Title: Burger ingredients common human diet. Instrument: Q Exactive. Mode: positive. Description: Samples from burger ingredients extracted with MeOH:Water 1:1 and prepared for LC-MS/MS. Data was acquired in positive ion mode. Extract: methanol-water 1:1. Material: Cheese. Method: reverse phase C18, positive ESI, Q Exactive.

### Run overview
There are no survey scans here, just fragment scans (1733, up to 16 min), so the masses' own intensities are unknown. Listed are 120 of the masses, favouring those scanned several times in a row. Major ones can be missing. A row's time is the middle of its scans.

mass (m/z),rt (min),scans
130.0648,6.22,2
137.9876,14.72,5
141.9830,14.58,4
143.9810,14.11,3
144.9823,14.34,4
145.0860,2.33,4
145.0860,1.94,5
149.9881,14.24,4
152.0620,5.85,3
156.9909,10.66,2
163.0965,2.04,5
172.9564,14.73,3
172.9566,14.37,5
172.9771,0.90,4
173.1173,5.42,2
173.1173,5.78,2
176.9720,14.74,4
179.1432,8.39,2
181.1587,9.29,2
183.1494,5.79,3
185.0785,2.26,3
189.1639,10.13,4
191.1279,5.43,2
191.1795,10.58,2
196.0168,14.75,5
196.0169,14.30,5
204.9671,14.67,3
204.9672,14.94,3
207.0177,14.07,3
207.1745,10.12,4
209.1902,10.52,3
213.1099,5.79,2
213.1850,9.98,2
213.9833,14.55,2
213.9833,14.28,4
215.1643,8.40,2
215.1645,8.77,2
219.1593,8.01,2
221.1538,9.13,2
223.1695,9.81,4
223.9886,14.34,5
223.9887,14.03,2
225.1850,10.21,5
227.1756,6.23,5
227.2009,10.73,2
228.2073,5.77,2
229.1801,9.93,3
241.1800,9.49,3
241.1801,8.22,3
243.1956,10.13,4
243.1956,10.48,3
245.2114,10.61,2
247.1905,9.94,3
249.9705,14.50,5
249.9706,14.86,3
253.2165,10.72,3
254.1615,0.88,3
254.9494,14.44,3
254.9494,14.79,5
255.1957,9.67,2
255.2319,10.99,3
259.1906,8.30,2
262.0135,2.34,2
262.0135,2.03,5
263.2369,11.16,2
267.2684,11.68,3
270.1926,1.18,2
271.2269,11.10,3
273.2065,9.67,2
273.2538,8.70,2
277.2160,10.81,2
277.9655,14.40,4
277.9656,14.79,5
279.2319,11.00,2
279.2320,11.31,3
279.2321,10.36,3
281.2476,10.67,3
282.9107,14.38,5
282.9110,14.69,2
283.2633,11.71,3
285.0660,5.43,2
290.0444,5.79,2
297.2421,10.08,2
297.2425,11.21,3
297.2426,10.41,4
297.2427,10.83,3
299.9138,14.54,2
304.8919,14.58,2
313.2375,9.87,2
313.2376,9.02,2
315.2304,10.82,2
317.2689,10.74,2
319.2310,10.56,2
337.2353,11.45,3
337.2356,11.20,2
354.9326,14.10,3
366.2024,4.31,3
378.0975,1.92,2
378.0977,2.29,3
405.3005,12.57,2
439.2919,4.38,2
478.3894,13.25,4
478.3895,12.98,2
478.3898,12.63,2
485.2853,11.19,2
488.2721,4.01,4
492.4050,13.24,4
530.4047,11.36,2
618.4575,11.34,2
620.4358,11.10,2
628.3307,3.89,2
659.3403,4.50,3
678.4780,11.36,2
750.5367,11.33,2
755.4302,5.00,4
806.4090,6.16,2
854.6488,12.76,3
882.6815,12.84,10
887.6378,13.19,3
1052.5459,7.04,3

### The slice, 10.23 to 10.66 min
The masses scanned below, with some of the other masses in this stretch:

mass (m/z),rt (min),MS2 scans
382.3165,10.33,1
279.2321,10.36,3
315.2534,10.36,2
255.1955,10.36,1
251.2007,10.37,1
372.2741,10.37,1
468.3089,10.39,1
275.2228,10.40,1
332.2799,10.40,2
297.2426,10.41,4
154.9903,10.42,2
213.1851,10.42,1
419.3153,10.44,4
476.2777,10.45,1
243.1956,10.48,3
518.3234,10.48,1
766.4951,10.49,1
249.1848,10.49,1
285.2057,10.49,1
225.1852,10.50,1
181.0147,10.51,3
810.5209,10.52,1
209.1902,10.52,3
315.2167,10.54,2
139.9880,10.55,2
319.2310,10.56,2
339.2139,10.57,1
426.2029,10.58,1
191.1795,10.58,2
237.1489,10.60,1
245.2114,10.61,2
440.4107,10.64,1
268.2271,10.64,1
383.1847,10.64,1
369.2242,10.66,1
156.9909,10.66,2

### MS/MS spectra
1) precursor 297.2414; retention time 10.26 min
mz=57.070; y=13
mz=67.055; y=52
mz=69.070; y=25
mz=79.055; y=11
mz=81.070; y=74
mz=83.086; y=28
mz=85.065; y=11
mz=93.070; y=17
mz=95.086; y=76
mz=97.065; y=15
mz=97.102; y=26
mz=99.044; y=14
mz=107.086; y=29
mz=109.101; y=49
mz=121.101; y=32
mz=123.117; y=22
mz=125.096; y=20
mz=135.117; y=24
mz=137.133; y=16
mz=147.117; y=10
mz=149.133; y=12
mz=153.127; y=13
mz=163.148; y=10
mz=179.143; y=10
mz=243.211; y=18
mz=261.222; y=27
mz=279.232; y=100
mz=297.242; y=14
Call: Composition C18H33O3+; not identified further.
Peaks:
  57.070 C4H9+
  67.055 C5H7+
  69.070 C5H9+
  79.055 C6H7+
  81.070 C6H9+
  83.086 C6H11+
  85.065 C5H9O+
  93.070 C7H9+
  95.086 C7H11+
  97.065 C6H9O+
  97.102 C7H13+
  99.044 C5H7O2+
  107.086 C8H11+
  109.101 C8H13+
  121.101 C9H13+
  123.117 C9H15+
  125.096 C8H13O+
  135.117 C10H15+
  137.133 C10H17+
  147.117 C11H15+
  149.133 C11H17+
  153.127 C10H17O+
  163.148 C12H19+
  179.143 C12H19O+
  243.211 C18H27+ (3 H2O lost)
  261.222 C18H29O+ (2 H2O lost)
  279.232 C18H31O2+ (H2O lost)
  297.242 C18H33O3+ precursor

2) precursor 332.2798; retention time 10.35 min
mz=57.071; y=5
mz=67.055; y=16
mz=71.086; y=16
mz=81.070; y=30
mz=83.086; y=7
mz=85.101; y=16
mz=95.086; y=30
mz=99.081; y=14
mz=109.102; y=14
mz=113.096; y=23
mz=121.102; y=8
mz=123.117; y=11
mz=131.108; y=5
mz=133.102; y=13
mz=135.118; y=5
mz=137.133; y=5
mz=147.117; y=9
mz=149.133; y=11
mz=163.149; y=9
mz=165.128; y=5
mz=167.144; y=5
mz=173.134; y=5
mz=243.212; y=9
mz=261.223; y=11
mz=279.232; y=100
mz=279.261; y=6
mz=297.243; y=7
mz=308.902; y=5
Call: Likely formula C18H34O4 ([M+NH4]+, ion C18H38NO4+).
Peaks:
  57.071 C4H9+
  67.055 C5H7+
  71.086 C5H11+
  81.070 C6H9+
  83.086 C6H11+
  85.101 C6H13+
  95.086 C7H11+
  99.081 C6H11O+
  109.102 C8H13+
  113.096 C7H13O+
  121.102 C9H13+
  123.117 C9H15+
  131.108 C7H15O2+
  133.102 C10H13+
  135.118 C10H15+
  137.133 C10H17+
  147.117 C11H15+
  149.133 C11H17+
  163.149 C12H19+
  165.128 C11H17O+
  167.144 C11H19O+
  173.134 C13H17+
  279.232 C18H31O2+ (2 H2O + NH3 lost)
  297.243 C18H33O3+ (H2O + NH3 lost)

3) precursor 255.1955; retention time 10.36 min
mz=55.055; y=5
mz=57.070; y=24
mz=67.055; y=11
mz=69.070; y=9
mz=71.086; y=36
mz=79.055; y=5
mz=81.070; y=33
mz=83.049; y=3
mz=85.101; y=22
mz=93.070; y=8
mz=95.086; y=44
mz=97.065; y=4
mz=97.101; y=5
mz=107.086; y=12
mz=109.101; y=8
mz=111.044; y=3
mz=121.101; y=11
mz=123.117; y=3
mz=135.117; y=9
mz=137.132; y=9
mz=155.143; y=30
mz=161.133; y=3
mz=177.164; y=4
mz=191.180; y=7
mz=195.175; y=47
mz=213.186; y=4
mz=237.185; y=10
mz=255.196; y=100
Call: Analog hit: 8-hydroxy-8-(3-octyloxiran-2-yl)octanoic acid | CCCCCCCCC1OC1C(O)CCCCCCC(=O)O | [M+H-H2O]+ | delta -42.0470 | -C3H6. Ion formula C15H27O3+. Treat the relationship as a lead only.
Peaks:
  55.055 C4H7+
  57.070 C4H9+
  67.055 C5H7+
  69.070 C5H9+
  71.086 C5H11+
  79.055 C6H7+
  81.070 C6H9+
  83.049 C5H7O+
  85.101 C6H13+
  93.070 C7H9+
  95.086 C7H11+
  97.065 C6H9O+
  97.101 C7H13+
  107.086 C8H11+
  109.101 C8H13+
  121.101 C9H13+
  123.117 C9H15+
  135.117 C10H15+
  137.132 C10H17+
  155.143 C10H19O+
  161.133 C12H17+
  191.180 C14H23+ (CH2O2 + H2O lost)
  237.185 C15H25O2+ (H2O lost)
  255.196 C15H27O3+ precursor

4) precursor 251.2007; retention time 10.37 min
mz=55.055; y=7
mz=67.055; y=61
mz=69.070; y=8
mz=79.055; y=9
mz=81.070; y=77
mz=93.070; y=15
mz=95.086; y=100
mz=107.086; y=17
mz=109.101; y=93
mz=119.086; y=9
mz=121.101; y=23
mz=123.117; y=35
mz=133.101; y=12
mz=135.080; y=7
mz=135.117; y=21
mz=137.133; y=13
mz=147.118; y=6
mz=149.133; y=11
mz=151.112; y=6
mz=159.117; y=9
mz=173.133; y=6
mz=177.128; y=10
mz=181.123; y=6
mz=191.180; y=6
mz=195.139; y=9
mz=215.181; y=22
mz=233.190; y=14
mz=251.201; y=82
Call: Composition C16H27O2+; not identified further. Likely class: Fatty Acyls.
Peaks:
  55.055 C4H7+
  67.055 C5H7+
  69.070 C5H9+
  79.055 C6H7+
  81.070 C6H9+
  93.070 C7H9+
  95.086 C7H11+
  107.086 C8H11+
  109.101 C8H13+
  119.086 C9H11+
  121.101 C9H13+
  123.117 C9H15+
  133.101 C10H13+
  135.080 C9H11O+
  135.117 C10H15+
  137.133 C10H17+
  147.118 C11H15+
  149.133 C11H17+
  151.112 C10H15O+
  173.133 C13H17+
  177.128 C12H17O+ (C4H10O lost)
  181.123 C11H17O2+ (C5H10 lost)
  191.180 C14H23+ (C2H4O2 lost)
  195.139 C12H19O2+ (C4H8 lost)
  215.181 C16H23+ (2 H2O lost)
  233.190 C16H25O+ (H2O lost)
  251.201 C16H27O2+ precursor

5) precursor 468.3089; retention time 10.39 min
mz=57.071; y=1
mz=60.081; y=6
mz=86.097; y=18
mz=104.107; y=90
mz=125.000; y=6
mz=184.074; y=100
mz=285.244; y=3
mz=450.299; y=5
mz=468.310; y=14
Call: lysophosphatidylcholine; LPC 14:0; C22H46NO7P; [M+H]+. The spectrum gives chain length, not branching or attachment site.
Peaks:
  60.081 C3H10N+
  86.097 C5H12N+
  104.107 C5H14NO+
  125.000 C2H6O4P+
  184.074 C5H15NO4P+
  450.299 C22H45NO6P+ (H2O lost)
  468.310 C22H47NO7P+ precursor

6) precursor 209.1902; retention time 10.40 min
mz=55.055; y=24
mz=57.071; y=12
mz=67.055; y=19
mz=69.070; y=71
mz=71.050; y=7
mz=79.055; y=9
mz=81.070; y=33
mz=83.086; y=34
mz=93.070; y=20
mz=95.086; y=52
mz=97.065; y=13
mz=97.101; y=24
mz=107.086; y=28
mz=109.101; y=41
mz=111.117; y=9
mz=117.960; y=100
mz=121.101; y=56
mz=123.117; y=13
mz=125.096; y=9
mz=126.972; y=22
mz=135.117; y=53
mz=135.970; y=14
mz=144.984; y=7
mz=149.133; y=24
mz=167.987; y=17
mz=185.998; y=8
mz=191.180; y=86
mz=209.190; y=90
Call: Composition C14H25O+; not identified further.
Peaks:
  55.055 C4H7+
  57.071 C4H9+
  67.055 C5H7+
  69.070 C5H9+
  71.050 C4H7O+
  79.055 C6H7+
  81.070 C6H9+
  83.086 C6H11+
  93.070 C7H9+
  95.086 C7H11+
  97.065 C6H9O+
  97.101 C7H13+
  107.086 C8H11+
  109.101 C8H13+
  111.117 C8H15+ (C6H10O lost)
  121.101 C9H13+ (C5H12O lost)
  123.117 C9H15+ (C5H10O lost)
  125.096 C8H13O+ (C6H12 lost)
  135.117 C10H15+ (C4H10O lost)
  149.133 C11H17+ (C3H8O lost)
  191.180 C14H23+ (H2O lost)
  209.190 C14H25O+ precursor

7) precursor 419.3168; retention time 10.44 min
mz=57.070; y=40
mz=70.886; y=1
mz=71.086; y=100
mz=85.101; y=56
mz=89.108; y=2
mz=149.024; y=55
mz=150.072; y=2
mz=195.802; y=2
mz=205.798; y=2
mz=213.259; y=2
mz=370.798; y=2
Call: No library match. Ranked ion formulas (unconfirmed): C26H43O4+ 0.61. If right, neutral C26H42O4, [M+H]+. Under C26H43O4+: assigned ions: 149.024 C8H5O3+, 85.101 C6H13+, 71.086 C5H11+, 57.070 C4H9+.

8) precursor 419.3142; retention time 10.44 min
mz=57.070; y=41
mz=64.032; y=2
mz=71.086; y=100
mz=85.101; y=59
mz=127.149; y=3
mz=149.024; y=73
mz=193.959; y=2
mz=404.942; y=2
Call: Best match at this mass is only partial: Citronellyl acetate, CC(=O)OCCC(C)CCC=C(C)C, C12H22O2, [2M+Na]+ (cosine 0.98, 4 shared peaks). Ranked ion formulas (unconfirmed): C26H43O4+ 0.50. Under C26H43O4+: fragments: 149.024 C8H5O3+, 85.101 C6H13+, 71.086 C5H11+, 57.070 C4H9+.

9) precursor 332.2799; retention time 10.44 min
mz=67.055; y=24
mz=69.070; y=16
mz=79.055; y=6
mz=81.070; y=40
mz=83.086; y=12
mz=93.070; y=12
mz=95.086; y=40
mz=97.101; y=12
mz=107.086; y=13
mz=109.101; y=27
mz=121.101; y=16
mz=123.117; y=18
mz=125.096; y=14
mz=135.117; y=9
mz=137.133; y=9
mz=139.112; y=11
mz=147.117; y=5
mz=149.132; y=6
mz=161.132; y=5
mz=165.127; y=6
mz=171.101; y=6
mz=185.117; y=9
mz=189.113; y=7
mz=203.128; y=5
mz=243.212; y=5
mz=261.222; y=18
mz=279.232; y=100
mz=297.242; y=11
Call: Likely formula C18H34O4 ([M+NH4]+, ion C18H38NO4+).
Peaks:
  67.055 C5H7+
  69.070 C5H9+
  79.055 C6H7+
  81.070 C6H9+
  83.086 C6H11+
  93.070 C7H9+
  95.086 C7H11+
  97.101 C7H13+
  107.086 C8H11+
  109.101 C8H13+
  121.101 C9H13+
  123.117 C9H15+
  125.096 C8H13O+
  135.117 C10H15+
  137.133 C10H17+
  139.112 C9H15O+
  147.117 C11H15+
  149.132 C11H17+
  161.132 C12H17+
  165.127 C11H17O+
  171.101 C9H15O3+
  189.113 C9H17O4+
  203.128 C10H19O4+
  243.212 C18H27+
  261.222 C18H29O+
  279.232 C18H31O2+ (2 H2O + NH3 lost)
  297.242 C18H33O3+ (H2O + NH3 lost)

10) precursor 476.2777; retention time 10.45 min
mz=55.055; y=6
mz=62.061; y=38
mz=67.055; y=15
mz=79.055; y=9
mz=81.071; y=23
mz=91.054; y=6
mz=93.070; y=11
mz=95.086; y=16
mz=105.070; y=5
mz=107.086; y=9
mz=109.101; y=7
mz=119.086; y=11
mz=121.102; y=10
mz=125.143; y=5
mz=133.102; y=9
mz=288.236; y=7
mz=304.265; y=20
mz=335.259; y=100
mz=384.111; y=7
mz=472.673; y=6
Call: Lipid: LPE 18:3 (C23H42NO7P, [M+H]+). Double-bond position and branching are not determined.
Peaks:
  55.055 C4H7+
  62.061 C2H8NO+
  67.055 C5H7+
  79.055 C6H7+
  81.071 C6H9+
  91.054 C7H7+
  93.070 C7H9+
  95.086 C7H11+
  105.070 C8H9+
  107.086 C8H11+
  109.101 C8H13+
  119.086 C9H11+
  121.102 C9H13+
  133.102 C10H13+
  304.265 C20H34NO+
  335.259 C21H35O3+

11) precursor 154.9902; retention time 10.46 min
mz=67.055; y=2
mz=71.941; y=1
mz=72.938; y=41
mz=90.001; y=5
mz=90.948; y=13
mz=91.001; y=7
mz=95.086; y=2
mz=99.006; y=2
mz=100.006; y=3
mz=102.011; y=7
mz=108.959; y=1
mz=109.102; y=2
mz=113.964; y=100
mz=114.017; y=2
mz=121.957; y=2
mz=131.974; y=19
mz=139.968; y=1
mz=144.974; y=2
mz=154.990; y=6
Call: Reads as inorganic or metal-containing ion.

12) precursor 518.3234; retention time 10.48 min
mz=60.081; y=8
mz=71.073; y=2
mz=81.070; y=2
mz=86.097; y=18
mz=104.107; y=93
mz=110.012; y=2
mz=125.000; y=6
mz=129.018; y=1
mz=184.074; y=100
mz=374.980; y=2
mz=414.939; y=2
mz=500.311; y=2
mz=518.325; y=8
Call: Lipid: LPC 18:3 (C26H48NO7P, [M+H]+). Double-bond position and branching are not determined.
Peaks:
  60.081 C3H10N+
  86.097 C5H12N+
  104.107 C5H14NO+
  125.000 C2H6O4P+
  184.074 C5H15NO4P+
  518.325 C26H49NO7P+ precursor

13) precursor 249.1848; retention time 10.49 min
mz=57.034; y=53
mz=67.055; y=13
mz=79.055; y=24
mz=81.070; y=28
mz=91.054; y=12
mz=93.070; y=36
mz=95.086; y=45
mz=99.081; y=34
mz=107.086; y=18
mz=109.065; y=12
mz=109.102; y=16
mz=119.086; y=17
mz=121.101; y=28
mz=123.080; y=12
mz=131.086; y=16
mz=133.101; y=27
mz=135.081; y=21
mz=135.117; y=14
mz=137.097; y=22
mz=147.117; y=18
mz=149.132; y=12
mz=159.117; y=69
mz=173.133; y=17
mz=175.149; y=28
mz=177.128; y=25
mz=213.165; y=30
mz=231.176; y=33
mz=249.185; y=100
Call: Composition C16H25O2+; not identified further.
Peaks:
  57.034 C3H5O+
  67.055 C5H7+
  79.055 C6H7+
  81.070 C6H9+
  91.054 C7H7+
  93.070 C7H9+
  95.086 C7H11+
  99.081 C6H11O+
  107.086 C8H11+
  109.065 C7H9O+
  109.102 C8H13+
  119.086 C9H11+
  121.101 C9H13+
  123.080 C8H11O+
  131.086 C10H11+
  133.101 C10H13+
  135.081 C9H11O+
  135.117 C10H15+
  137.097 C9H13O+
  147.117 C11H15+
  149.132 C11H17+
  159.117 C12H15+ (C4H10O2 lost)
  173.133 C13H17+ (C3H8O2 lost)
  175.149 C13H19+ (C3H6O2 lost)
  177.128 C12H17O+ (C4H8O lost)
  213.165 C16H21+ (2 H2O lost)
  231.176 C16H23O+ (H2O lost)
  249.185 C16H25O2+ precursor

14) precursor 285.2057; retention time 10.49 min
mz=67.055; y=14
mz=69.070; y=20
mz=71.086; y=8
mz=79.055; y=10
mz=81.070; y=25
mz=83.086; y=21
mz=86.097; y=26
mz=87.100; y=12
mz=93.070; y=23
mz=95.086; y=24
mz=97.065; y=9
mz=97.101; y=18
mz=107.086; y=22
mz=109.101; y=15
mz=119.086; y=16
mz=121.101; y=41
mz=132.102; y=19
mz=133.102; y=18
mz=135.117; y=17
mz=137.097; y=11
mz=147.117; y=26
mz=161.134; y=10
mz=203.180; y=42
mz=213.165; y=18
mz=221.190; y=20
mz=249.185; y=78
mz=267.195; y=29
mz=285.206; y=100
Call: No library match. Formula: undetermined. Precursor loses H2O to 267.195, 2 H2O to 249.185, CH2O2 + H2O to 221.190. Low-mass fragments fit 137.097 C9H13O+, 135.117 C10H15+, 121.101 C9H13+, 109.101 C8H13+, 107.086 C8H11+, 97.101 C7H13+, 97.065 C6H9O+, 95.086 C7H11+, 93.070 C7H9+, 86.097 C5H12N+, 83.086 C6H11+, 81.070 C6H9+, 79.055 C6H7+, 71.086 C5H11+, 69.070 C5H9+, 67.055 C5H7+. Possible markers: 86.097 (leucine or isoleucine immonium).

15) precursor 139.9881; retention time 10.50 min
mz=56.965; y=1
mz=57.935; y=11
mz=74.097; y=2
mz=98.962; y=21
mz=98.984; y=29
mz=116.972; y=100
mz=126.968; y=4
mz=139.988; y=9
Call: Reads as inorganic or metal-containing ion.

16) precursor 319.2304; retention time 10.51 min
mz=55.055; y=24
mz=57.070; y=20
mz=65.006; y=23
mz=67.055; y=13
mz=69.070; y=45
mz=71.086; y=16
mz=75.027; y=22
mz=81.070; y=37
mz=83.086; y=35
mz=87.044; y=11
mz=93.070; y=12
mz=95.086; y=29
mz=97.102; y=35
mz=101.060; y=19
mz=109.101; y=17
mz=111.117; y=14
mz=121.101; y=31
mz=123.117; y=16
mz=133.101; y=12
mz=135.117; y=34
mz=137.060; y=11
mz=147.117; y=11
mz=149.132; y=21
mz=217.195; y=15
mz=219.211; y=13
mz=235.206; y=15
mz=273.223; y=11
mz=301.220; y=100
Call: Best formula C17H34O3S as [M+H]+; not identified further.
Peaks:
  55.055 C4H7+
  57.070 C4H9+
  65.006 CH5OS+
  67.055 C5H7+
  69.070 C5H9+
  71.086 C5H11+
  75.027 C3H7S+
  81.070 C6H9+
  83.086 C6H11+
  87.044 C4H7O2+
  93.070 C7H9+
  95.086 C7H11+
  97.102 C7H13+
  101.060 C5H9O2+
  109.101 C8H13+
  111.117 C8H15+
  121.101 C9H13+
  123.117 C9H15+
  133.101 C10H13+
  135.117 C10H15+
  147.117 C11H15+
  149.132 C11H17+
  217.195 C16H25+
  219.211 C16H27+
  235.206 C16H27O+
  301.220 C17H33O2S+ (H2O lost)

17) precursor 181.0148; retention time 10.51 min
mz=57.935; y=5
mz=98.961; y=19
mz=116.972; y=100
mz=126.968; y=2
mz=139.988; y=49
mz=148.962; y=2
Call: Reads as inorganic or metal-containing ion.

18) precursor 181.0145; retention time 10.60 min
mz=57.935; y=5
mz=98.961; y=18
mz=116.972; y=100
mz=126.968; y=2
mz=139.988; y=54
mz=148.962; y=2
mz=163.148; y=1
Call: Reads as inorganic or metal-containing ion.

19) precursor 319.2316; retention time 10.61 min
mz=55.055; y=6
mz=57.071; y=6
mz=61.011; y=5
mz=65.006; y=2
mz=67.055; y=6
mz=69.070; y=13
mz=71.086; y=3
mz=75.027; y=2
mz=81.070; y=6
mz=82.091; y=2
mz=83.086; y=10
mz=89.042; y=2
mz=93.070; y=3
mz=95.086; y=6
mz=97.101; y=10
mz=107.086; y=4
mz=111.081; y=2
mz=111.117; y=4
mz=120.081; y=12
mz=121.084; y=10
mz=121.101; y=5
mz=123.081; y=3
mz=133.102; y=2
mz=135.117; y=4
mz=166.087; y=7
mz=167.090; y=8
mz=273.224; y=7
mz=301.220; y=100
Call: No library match. Formula: undetermined. Low-mass fragments fit 97.101 C7H13+, 95.086 C7H11+, 83.086 C6H11+, 81.070 C6H9+, 69.070 C5H9+, 67.055 C5H7+, 57.071 C4H9+, 55.055 C4H7+.

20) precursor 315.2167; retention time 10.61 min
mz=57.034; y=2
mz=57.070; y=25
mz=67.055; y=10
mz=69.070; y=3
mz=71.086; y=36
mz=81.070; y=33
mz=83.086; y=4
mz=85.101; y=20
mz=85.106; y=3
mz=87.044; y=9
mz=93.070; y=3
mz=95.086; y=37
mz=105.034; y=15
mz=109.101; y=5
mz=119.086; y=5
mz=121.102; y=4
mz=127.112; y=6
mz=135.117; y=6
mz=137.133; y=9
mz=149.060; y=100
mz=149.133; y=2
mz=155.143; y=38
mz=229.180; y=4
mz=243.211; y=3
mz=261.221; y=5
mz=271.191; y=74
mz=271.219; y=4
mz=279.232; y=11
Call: Ion formula probably C17H31O5+.
Peaks:
  57.070 C4H9+
  67.055 C5H7+
  71.086 C5H11+
  81.070 C6H9+
  85.101 C6H13+
  87.044 C4H7O2+
  95.086 C7H11+
  105.034 C7H5O+
  109.101 C8H13+
  119.086 C9H11+
  127.112 C8H15O+
  135.117 C10H15+
  137.133 C10H17+
  149.060 C9H9O2+
  155.143 C10H19O+
  229.180 C13H25O3+ (C4H6O2 lost)
  271.191 C15H27O4+ (C2H4O lost)

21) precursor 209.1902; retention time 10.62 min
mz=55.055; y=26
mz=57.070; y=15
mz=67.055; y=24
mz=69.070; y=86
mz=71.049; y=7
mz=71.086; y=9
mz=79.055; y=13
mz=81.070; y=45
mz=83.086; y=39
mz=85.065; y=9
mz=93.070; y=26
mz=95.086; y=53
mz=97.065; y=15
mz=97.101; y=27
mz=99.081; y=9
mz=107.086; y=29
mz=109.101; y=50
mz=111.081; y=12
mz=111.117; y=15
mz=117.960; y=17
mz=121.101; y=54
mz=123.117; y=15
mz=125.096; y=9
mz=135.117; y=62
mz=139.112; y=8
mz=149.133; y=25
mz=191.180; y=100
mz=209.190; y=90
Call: Composition C14H25O+; not identified further. Likely class: Fatty Acyls.
Peaks:
  55.055 C4H7+
  57.070 C4H9+
  67.055 C5H7+
  69.070 C5H9+
  71.049 C4H7O+
  71.086 C5H11+
  79.055 C6H7+
  81.070 C6H9+
  83.086 C6H11+
  85.065 C5H9O+
  93.070 C7H9+
  95.086 C7H11+
  97.065 C6H9O+
  97.101 C7H13+
  99.081 C6H11O+
  107.086 C8H11+
  109.101 C8H13+
  111.081 C7H11O+ (C7H14 lost)
  111.117 C8H15+ (C6H10O lost)
  121.101 C9H13+ (C5H12O lost)
  123.117 C9H15+ (C5H10O lost)
  125.096 C8H13O+ (C6H12 lost)
  135.117 C10H15+ (C4H10O lost)
  139.112 C9H15O+ (C5H10 lost)
  149.133 C11H17+ (C3H8O lost)
  191.180 C14H23+ (H2O lost)
  209.190 C14H25O+ precursor

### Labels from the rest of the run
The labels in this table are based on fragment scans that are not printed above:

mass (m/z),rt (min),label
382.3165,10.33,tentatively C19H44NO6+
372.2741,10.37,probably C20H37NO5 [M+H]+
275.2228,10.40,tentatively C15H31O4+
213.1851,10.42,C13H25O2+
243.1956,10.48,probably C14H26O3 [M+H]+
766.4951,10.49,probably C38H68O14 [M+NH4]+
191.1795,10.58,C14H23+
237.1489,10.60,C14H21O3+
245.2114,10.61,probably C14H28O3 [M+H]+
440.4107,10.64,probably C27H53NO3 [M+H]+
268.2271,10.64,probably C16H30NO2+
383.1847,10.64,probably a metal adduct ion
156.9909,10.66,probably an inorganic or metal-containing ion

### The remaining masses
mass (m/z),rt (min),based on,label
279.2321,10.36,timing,probably [M+H-2H2O]+ of the molecule that gives 332.2799 (C18H34O4)
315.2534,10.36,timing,probably [M+H]+ of the molecule that gives 332.2799 (C18H34O4)
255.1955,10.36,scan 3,C15H27O3+
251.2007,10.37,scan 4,C16H27O2+
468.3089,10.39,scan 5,"LPC 14:0, C22H46NO7P [M+H]+"
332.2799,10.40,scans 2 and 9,probably C18H34O4 [M+NH4]+
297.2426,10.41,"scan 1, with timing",probably [M+H-H2O]+ of the molecule that gives 332.2799 (C18H34O4)
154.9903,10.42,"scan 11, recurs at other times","probably an inorganic or metal-containing ion (perhaps background, or a peak's tail)"
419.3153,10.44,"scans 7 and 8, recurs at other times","unknown (perhaps background, or a peak's tail)"
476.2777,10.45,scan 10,"LPE 18:3, C23H42NO7P [M+H]+"
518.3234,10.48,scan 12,"LPC 18:3, C26H48NO7P [M+H]+"
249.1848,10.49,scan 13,C16H25O2+
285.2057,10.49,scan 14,unknown
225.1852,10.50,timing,probably [M+H-H2O]+ of the molecule that gives 243.1956 (C14H26O3)
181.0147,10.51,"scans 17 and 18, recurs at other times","probably an inorganic or metal-containing ion (perhaps background, or a peak's tail)"
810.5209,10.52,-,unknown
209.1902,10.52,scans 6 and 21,C14H25O+
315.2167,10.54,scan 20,tentatively C17H31O5+
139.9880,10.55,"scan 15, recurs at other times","probably an inorganic or metal-containing ion (perhaps background, or a peak's tail)"
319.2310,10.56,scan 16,probably C17H34O3S [M+H]+
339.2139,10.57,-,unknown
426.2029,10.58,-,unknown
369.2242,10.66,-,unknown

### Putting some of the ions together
- At 10.40 min, 4 masses probably come from one molecule, C18H34O4: 332.2799 [M+NH4]+, 315.2534 [M+H]+, 297.2426 [M+H-H2O]+ and 279.2321 [M+H-2H2O]+.
- At 10.48 min, 2 masses probably come from one molecule, C14H26O3: 243.1956 [M+H]+ and 225.1852 [M+H-H2O]+.